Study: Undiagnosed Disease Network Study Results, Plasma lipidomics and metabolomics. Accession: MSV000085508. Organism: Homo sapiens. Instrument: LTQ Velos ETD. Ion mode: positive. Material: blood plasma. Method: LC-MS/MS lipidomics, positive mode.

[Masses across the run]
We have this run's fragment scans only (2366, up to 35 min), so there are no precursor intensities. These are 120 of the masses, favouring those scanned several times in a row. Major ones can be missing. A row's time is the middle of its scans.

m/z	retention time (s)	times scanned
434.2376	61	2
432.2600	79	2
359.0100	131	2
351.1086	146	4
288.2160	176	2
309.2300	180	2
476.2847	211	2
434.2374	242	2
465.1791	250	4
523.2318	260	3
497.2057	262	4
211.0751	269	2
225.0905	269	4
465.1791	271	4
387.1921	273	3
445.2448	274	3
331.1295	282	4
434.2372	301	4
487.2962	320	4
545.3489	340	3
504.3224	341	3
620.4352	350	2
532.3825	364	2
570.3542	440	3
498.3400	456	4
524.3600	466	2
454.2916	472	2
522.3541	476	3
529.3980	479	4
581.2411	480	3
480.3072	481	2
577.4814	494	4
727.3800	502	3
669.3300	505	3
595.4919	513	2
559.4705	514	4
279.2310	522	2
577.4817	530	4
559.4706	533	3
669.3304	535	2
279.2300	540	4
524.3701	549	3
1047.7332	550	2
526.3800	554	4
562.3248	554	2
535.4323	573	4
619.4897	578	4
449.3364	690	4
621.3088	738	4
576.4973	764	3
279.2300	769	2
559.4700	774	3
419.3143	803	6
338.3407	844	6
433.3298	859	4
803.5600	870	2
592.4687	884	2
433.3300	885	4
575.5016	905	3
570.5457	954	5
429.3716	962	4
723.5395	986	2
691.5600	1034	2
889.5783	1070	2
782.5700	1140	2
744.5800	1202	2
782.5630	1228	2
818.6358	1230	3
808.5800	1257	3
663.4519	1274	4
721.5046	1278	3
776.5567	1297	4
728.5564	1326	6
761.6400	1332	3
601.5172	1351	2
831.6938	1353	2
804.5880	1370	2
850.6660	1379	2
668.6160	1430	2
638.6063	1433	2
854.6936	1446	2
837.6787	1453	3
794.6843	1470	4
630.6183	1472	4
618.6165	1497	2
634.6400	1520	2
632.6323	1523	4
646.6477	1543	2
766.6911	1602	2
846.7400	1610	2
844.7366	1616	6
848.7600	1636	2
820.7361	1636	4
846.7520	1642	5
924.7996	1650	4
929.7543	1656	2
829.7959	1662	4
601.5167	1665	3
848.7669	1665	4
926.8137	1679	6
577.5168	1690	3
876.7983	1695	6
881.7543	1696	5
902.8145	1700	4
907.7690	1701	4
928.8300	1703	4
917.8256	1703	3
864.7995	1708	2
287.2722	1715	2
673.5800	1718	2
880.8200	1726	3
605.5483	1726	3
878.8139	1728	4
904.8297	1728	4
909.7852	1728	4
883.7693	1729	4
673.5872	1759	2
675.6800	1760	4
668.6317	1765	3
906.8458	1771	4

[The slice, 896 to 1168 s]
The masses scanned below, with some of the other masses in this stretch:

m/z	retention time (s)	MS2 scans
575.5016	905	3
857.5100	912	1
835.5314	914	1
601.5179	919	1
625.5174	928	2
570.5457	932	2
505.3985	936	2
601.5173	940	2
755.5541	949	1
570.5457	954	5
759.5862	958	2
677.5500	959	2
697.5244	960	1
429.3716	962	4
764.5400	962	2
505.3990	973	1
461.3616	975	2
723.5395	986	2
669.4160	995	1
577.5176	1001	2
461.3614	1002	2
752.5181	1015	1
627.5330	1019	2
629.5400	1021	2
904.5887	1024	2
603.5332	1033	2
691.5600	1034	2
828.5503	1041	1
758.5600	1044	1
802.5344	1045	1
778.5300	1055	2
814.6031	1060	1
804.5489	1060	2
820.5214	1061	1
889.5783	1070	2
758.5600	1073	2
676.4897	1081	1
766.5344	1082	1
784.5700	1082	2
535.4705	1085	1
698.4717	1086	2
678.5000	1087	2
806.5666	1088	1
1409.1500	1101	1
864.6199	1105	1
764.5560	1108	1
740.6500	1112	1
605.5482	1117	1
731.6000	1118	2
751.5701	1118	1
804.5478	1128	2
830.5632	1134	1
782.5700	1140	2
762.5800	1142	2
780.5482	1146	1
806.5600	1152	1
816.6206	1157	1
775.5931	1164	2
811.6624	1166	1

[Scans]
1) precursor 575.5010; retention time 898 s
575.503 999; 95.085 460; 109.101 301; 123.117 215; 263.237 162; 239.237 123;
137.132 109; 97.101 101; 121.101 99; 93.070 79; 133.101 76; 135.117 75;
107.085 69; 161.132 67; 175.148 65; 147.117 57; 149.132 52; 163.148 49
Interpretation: Composition C37H67O4+; not identified further. (p = 0.99).
Assigned peaks:
- 575.503 precursor
- 263.237 C18H31O+
- 239.237 C16H31O+
- 175.148 C13H19+
- 163.148 C12H19+
- 161.132 C12H17+
- 149.132 C11H17+
- 147.117 C11H15+
- 137.132 C10H17+
- 135.117 C10H15+
- 133.101 C10H13+
- 123.117 C9H15+
- 121.101 C9H13+
- 109.101 C8H13+
- 107.085 C8H11+
- 97.101 C7H13+
- 95.085 C7H11+
- 93.070 C7H9+

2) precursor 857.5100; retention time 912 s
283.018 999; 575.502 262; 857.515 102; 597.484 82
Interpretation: Likely formula C43H79O13P ([M+Na]+, ion C43H79NaO13P+). (p = 0.98).
Assigned peaks:
- 857.515 precursor
- 283.018 C6H13NaO9P+

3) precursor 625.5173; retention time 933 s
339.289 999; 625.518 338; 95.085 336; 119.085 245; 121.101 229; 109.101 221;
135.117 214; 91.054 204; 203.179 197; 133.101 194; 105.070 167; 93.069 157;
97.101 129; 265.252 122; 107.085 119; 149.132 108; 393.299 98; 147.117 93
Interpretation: Likely formula C41H70O5 ([M+H-H2O]+, ion C41H69O4+). (p = 0.98).
Assigned peaks:
- 625.518 precursor
- 393.299 C24H41O4+
- 339.289 C21H39O3+
- 265.252 C18H33O+
- 203.179 C15H23+
- 149.132 C11H17+
- 147.117 C11H15+
- 135.117 C10H15+
- 133.101 C10H13+
- 121.101 C9H13+
- 119.085 C9H11+
- 109.101 C8H13+
- 107.085 C8H11+
- 105.070 C8H9+
- 97.101 C7H13+
- 95.085 C7H11+
- 93.069 C7H9+
- 91.054 C7H7+

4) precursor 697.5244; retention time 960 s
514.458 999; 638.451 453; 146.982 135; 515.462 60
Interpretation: [M+Na]+ of SM 32:1;O2, C37H75N2O6P. (p = 0.97).
Assigned peaks:
- 638.451 C34H66NNaO6P+
- 514.458 C32H61NNaO2+
- 146.982 C2H5NaO4P+

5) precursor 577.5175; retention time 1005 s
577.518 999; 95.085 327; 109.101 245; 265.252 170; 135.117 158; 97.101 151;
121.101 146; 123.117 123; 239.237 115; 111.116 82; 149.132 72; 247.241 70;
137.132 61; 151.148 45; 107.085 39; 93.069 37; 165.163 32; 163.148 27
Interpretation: Composition C37H69O4+; not identified further. (p = 1.00).
Assigned peaks:
- 577.518 precursor
- 265.252 C18H33O+
- 247.241 C18H31+
- 239.237 C16H31O+
- 165.163 C12H21+
- 163.148 C12H19+
- 151.148 C11H19+
- 149.132 C11H17+
- 137.132 C10H17+
- 135.117 C10H15+
- 123.117 C9H15+
- 121.101 C9H13+
- 111.116 C8H15+
- 109.101 C8H13+
- 107.085 C8H11+
- 97.101 C7H13+
- 95.085 C7H11+
- 93.069 C7H9+

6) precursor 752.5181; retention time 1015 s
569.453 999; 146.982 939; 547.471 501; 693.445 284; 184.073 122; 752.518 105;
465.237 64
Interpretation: Likely formula C40H76NO8P ([M+Na]+, ion C40H76NNaO8P+). (p = 0.99).
Assigned peaks:
- 752.518 precursor
- 693.445 C37H67NaO8P+
- 547.471 C35H63O4+
- 465.237 C23H39NaO6P+
- 146.982 C2H5NaO4P+

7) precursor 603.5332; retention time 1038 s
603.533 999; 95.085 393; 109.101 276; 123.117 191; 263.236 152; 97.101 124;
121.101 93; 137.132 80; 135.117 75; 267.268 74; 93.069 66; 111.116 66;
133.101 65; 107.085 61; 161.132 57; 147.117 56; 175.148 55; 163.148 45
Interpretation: Likely formula C39H72O5 ([M+H-H2O]+, ion C39H71O4+). (p = 0.92). Likely class: Glycerolipids.
Assigned peaks:
- 603.533 precursor
- 267.268 C18H35O+
- 263.236 C18H31O+
- 175.148 C13H19+
- 163.148 C12H19+
- 161.132 C12H17+
- 147.117 C11H15+
- 137.132 C10H17+
- 135.117 C10H15+
- 133.101 C10H13+
- 123.117 C9H15+
- 121.101 C9H13+
- 111.116 C8H15+
- 109.101 C8H13+
- 107.085 C8H11+
- 97.101 C7H13+
- 95.085 C7H11+
- 93.069 C7H9+

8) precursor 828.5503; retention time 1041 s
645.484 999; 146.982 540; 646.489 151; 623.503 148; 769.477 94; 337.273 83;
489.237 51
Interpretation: Likely formula C46H80NO8P ([M+Na]+, ion C46H80NNaO8P+). (p = 0.99). Likely class: Glycerophospholipids.
Assigned peaks:
- 769.477 C43H71NaO8P+
- 623.503 C41H67O4+
- 489.237 C25H39NaO6P+
- 337.273 C21H37O3+
- 146.982 C2H5NaO4P+

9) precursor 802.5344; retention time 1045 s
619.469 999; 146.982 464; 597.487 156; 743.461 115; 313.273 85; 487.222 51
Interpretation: Likely formula C44H78NO8P ([M+Na]+, ion C44H78NNaO8P+). (p = 0.99). Likely class: Glycerophospholipids.
Assigned peaks:
- 743.461 C41H69NaO8P+
- 487.222 C25H37NaO6P+
- 313.273 C19H37O3+
- 146.982 C2H5NaO4P+

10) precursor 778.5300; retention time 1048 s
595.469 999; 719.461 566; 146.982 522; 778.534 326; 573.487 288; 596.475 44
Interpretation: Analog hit: PC 34:1 | [M+Na]+ | delta -4.0313 | -H4. Formula C42H78NO8P, [M+Na]+. Likely change: four fewer hydrogens (two more double bonds or rings). The scaffold is a hypothesis.
Assigned peaks:
- 778.534 precursor
- 719.461 C39H69NaO8P+
- 146.982 C2H5NaO4P+

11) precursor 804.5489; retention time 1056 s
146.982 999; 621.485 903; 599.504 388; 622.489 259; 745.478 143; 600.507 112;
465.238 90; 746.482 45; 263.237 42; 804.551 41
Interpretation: Likely formula C44H80NO8P ([M+Na]+, ion C44H80NNaO8P+). (p = 0.92). Likely class: Glycerophospholipids.
Assigned peaks:
- 804.551 precursor
- 745.478 C41H71NaO8P+
- 599.504 C39H67O4+
- 263.237 C18H31O+
- 146.982 C2H5NaO4P+

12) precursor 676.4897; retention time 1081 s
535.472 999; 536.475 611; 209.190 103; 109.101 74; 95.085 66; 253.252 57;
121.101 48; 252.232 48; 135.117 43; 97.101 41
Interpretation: Fragments are those of a phosphatidylethanolamine. Mass fits PE 31:1, C36H70NO8P, as [M+H]+.
Assigned peaks:
- 535.472 C34H63O4+
- 253.252 C17H33O+
- 252.232 C16H30NO+
- 209.190 C14H25O+
- 135.117 C10H15+
- 121.101 C9H13+
- 109.101 C8H13+
- 97.101 C7H13+
- 95.085 C7H11+

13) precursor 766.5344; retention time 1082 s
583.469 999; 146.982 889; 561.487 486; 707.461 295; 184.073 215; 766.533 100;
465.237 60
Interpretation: Likely formula C41H78NO8P ([M+Na]+, ion C41H78NNaO8P+). (p = 0.99). Likely class: Glycerophospholipids.
Assigned peaks:
- 766.533 precursor
- 707.461 C38H69NaO8P+
- 465.237 C23H39NaO6P+
- 146.982 C2H5NaO4P+

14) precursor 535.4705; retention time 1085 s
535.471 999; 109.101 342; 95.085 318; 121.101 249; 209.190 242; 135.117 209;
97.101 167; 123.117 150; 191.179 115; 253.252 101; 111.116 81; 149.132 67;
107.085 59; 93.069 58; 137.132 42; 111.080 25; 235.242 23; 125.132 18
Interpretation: Composition C34H63O4+; not identified further. (p = 0.95).
Assigned peaks:
- 535.471 precursor
- 253.252 C17H33O+
- 235.242 C17H31+
- 209.190 C14H25O+
- 191.179 C14H23+
- 149.132 C11H17+
- 137.132 C10H17+
- 135.117 C10H15+
- 125.132 C9H17+
- 123.117 C9H15+
- 121.101 C9H13+
- 111.116 C8H15+
- 111.080 C7H11O+
- 109.101 C8H13+
- 107.085 C8H11+
- 97.101 C7H13+
- 95.085 C7H11+
- 93.069 C7H9+

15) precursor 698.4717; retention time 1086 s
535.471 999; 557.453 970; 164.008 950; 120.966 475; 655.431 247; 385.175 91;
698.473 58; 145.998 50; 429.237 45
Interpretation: Likely formula C36H70NO8P ([M+Na]+, ion C36H70NNaO8P+). (p = 0.99).
Assigned peaks:
- 698.473 precursor
- 655.431 C34H65NaO8P+
- 557.453 C34H62NaO4+
- 535.471 C34H63O4+
- 429.237 C20H39NaO6P+
- 385.175 C17H31NaO6P+
- 164.008 C2H8NNaO4P+
- 145.998 C2H6NNaO3P+

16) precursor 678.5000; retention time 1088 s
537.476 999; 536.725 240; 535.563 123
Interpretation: Ion formula probably C44H69ClNO2+. A better scan would help confirm this.

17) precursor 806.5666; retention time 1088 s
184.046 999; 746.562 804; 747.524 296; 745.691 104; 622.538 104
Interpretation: Ion formula probably C46H81NO8P+. A better scan would help confirm this.

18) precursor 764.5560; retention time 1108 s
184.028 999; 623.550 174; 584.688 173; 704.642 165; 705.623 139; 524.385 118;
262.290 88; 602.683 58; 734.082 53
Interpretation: Probably PC O-36:6, C44H78NO7P, as [M+H]+. A better scan would help confirm this. (p = 0.75).
Assigned peaks:
- 623.550 C39H76O3P+
- 524.385 C30H55NO4P+
- 184.028 C8H9O3P+•

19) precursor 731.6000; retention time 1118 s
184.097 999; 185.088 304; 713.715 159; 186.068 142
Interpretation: Composition C41H84N2O6P+; not identified further. A better scan would help confirm this. (p = 0.97).
Assigned peaks:
- 184.097 C9H14NO3+

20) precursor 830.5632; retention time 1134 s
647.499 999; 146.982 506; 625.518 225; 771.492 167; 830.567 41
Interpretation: Likely formula C46H82NO8P ([M+Na]+, ion C46H82NNaO8P+). (p = 0.78).
Assigned peaks:
- 830.567 precursor
- 771.492 C43H73NaO8P+
- 146.982 C2H5NaO4P+

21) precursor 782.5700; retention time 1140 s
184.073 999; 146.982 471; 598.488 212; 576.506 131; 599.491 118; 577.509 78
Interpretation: Ion formula probably C42H82NNaO8P+. (p = 0.64).
Assigned peaks:
- 146.982 C2H5NaO4P+

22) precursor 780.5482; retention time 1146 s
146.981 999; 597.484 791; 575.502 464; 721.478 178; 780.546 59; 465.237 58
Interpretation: Likely formula C42H80NO8P ([M+Na]+, ion C42H80NNaO8P+). (p = 0.83).
Assigned peaks:
- 780.546 precursor
- 721.478 C39H71NaO8P+
- 465.237 C23H39NaO6P+
- 146.981 C2H5NaO4P+

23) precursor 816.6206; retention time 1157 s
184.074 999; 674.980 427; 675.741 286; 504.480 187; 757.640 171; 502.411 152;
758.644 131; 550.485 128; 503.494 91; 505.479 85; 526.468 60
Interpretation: Ion formula probably C44H87N3O8P+. Another ion of the same compound would help confirm this.

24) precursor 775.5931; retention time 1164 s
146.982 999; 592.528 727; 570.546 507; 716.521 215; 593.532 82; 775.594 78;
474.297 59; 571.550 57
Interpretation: Ion formula probably C42H84N2O8P+. A better scan would help confirm this. (p = 0.78).
Assigned peaks:
- 775.594 precursor
- 716.521 C39H75NO8P+
- 592.528 C37H70NO4+
- 570.546 C35H72NO4+
- 474.297 C24H45NO6P+

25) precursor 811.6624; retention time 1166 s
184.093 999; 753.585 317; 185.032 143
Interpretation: Ion formula probably C47H92N2O6P+. A better scan would help confirm this.

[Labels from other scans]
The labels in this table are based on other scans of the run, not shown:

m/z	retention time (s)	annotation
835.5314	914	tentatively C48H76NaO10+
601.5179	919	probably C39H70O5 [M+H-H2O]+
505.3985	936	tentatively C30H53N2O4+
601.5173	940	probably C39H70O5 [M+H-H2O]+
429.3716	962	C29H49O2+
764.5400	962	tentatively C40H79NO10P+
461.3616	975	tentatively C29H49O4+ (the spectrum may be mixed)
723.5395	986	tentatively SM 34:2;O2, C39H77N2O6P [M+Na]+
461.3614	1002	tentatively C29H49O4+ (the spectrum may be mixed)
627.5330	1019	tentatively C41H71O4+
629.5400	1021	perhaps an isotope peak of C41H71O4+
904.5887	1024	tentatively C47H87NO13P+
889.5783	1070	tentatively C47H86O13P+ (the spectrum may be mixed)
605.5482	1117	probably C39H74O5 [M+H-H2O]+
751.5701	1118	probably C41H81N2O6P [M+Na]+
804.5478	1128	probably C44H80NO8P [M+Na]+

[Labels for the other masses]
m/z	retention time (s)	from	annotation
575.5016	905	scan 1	C37H67O4+
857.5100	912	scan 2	probably C43H79O13P [M+Na]+
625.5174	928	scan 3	probably C41H70O5 [M+H-H2O]+
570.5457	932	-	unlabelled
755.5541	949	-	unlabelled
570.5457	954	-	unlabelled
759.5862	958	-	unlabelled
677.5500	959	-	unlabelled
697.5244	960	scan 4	SM 32:1;O2, C37H75N2O6P [M+Na]+
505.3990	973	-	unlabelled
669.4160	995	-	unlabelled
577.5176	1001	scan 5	C37H69O4+
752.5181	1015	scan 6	probably C40H76NO8P [M+Na]+
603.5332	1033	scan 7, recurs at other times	probably C39H72O5 [M+H-H2O]+ (perhaps background, or a peak's tail)
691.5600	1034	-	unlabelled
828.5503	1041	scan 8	probably C46H80NO8P [M+Na]+
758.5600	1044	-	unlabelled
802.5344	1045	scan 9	probably C44H78NO8P [M+Na]+
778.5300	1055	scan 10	probably C42H78NO8P [M+Na]+
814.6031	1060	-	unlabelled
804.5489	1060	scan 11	probably C44H80NO8P [M+Na]+
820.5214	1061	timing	probably [M+K]+ of the molecule that gives 804.5489 (C44H80NO8P)
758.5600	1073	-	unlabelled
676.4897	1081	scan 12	PE 31:1, C36H70NO8P [M+H]+
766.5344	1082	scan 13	probably C41H78NO8P [M+Na]+
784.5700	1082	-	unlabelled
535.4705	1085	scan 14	C34H63O4+
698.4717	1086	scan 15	probably C36H70NO8P [M+Na]+
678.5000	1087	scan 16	tentatively C44H69ClNO2+
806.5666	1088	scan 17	tentatively C46H81NO8P+
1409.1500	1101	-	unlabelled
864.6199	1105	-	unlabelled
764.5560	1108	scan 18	likely PC O-36:6, C44H78NO7P [M+H]+
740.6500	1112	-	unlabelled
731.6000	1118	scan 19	probably C41H84N2O6P+
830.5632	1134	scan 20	probably C46H82NO8P [M+Na]+
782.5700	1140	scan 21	tentatively C42H82NNaO8P+
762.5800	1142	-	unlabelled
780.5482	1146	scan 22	probably C42H80NO8P [M+Na]+
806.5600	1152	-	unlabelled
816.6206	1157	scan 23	tentatively C44H87N3O8P+
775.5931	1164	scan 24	tentatively C42H84N2O8P+
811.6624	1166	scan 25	tentatively C47H92N2O6P+

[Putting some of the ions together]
- At 1060 s, 2 masses probably come from one molecule, C44H80NO8P: 804.5489 [M+Na]+ and 820.5214 [M+K]+.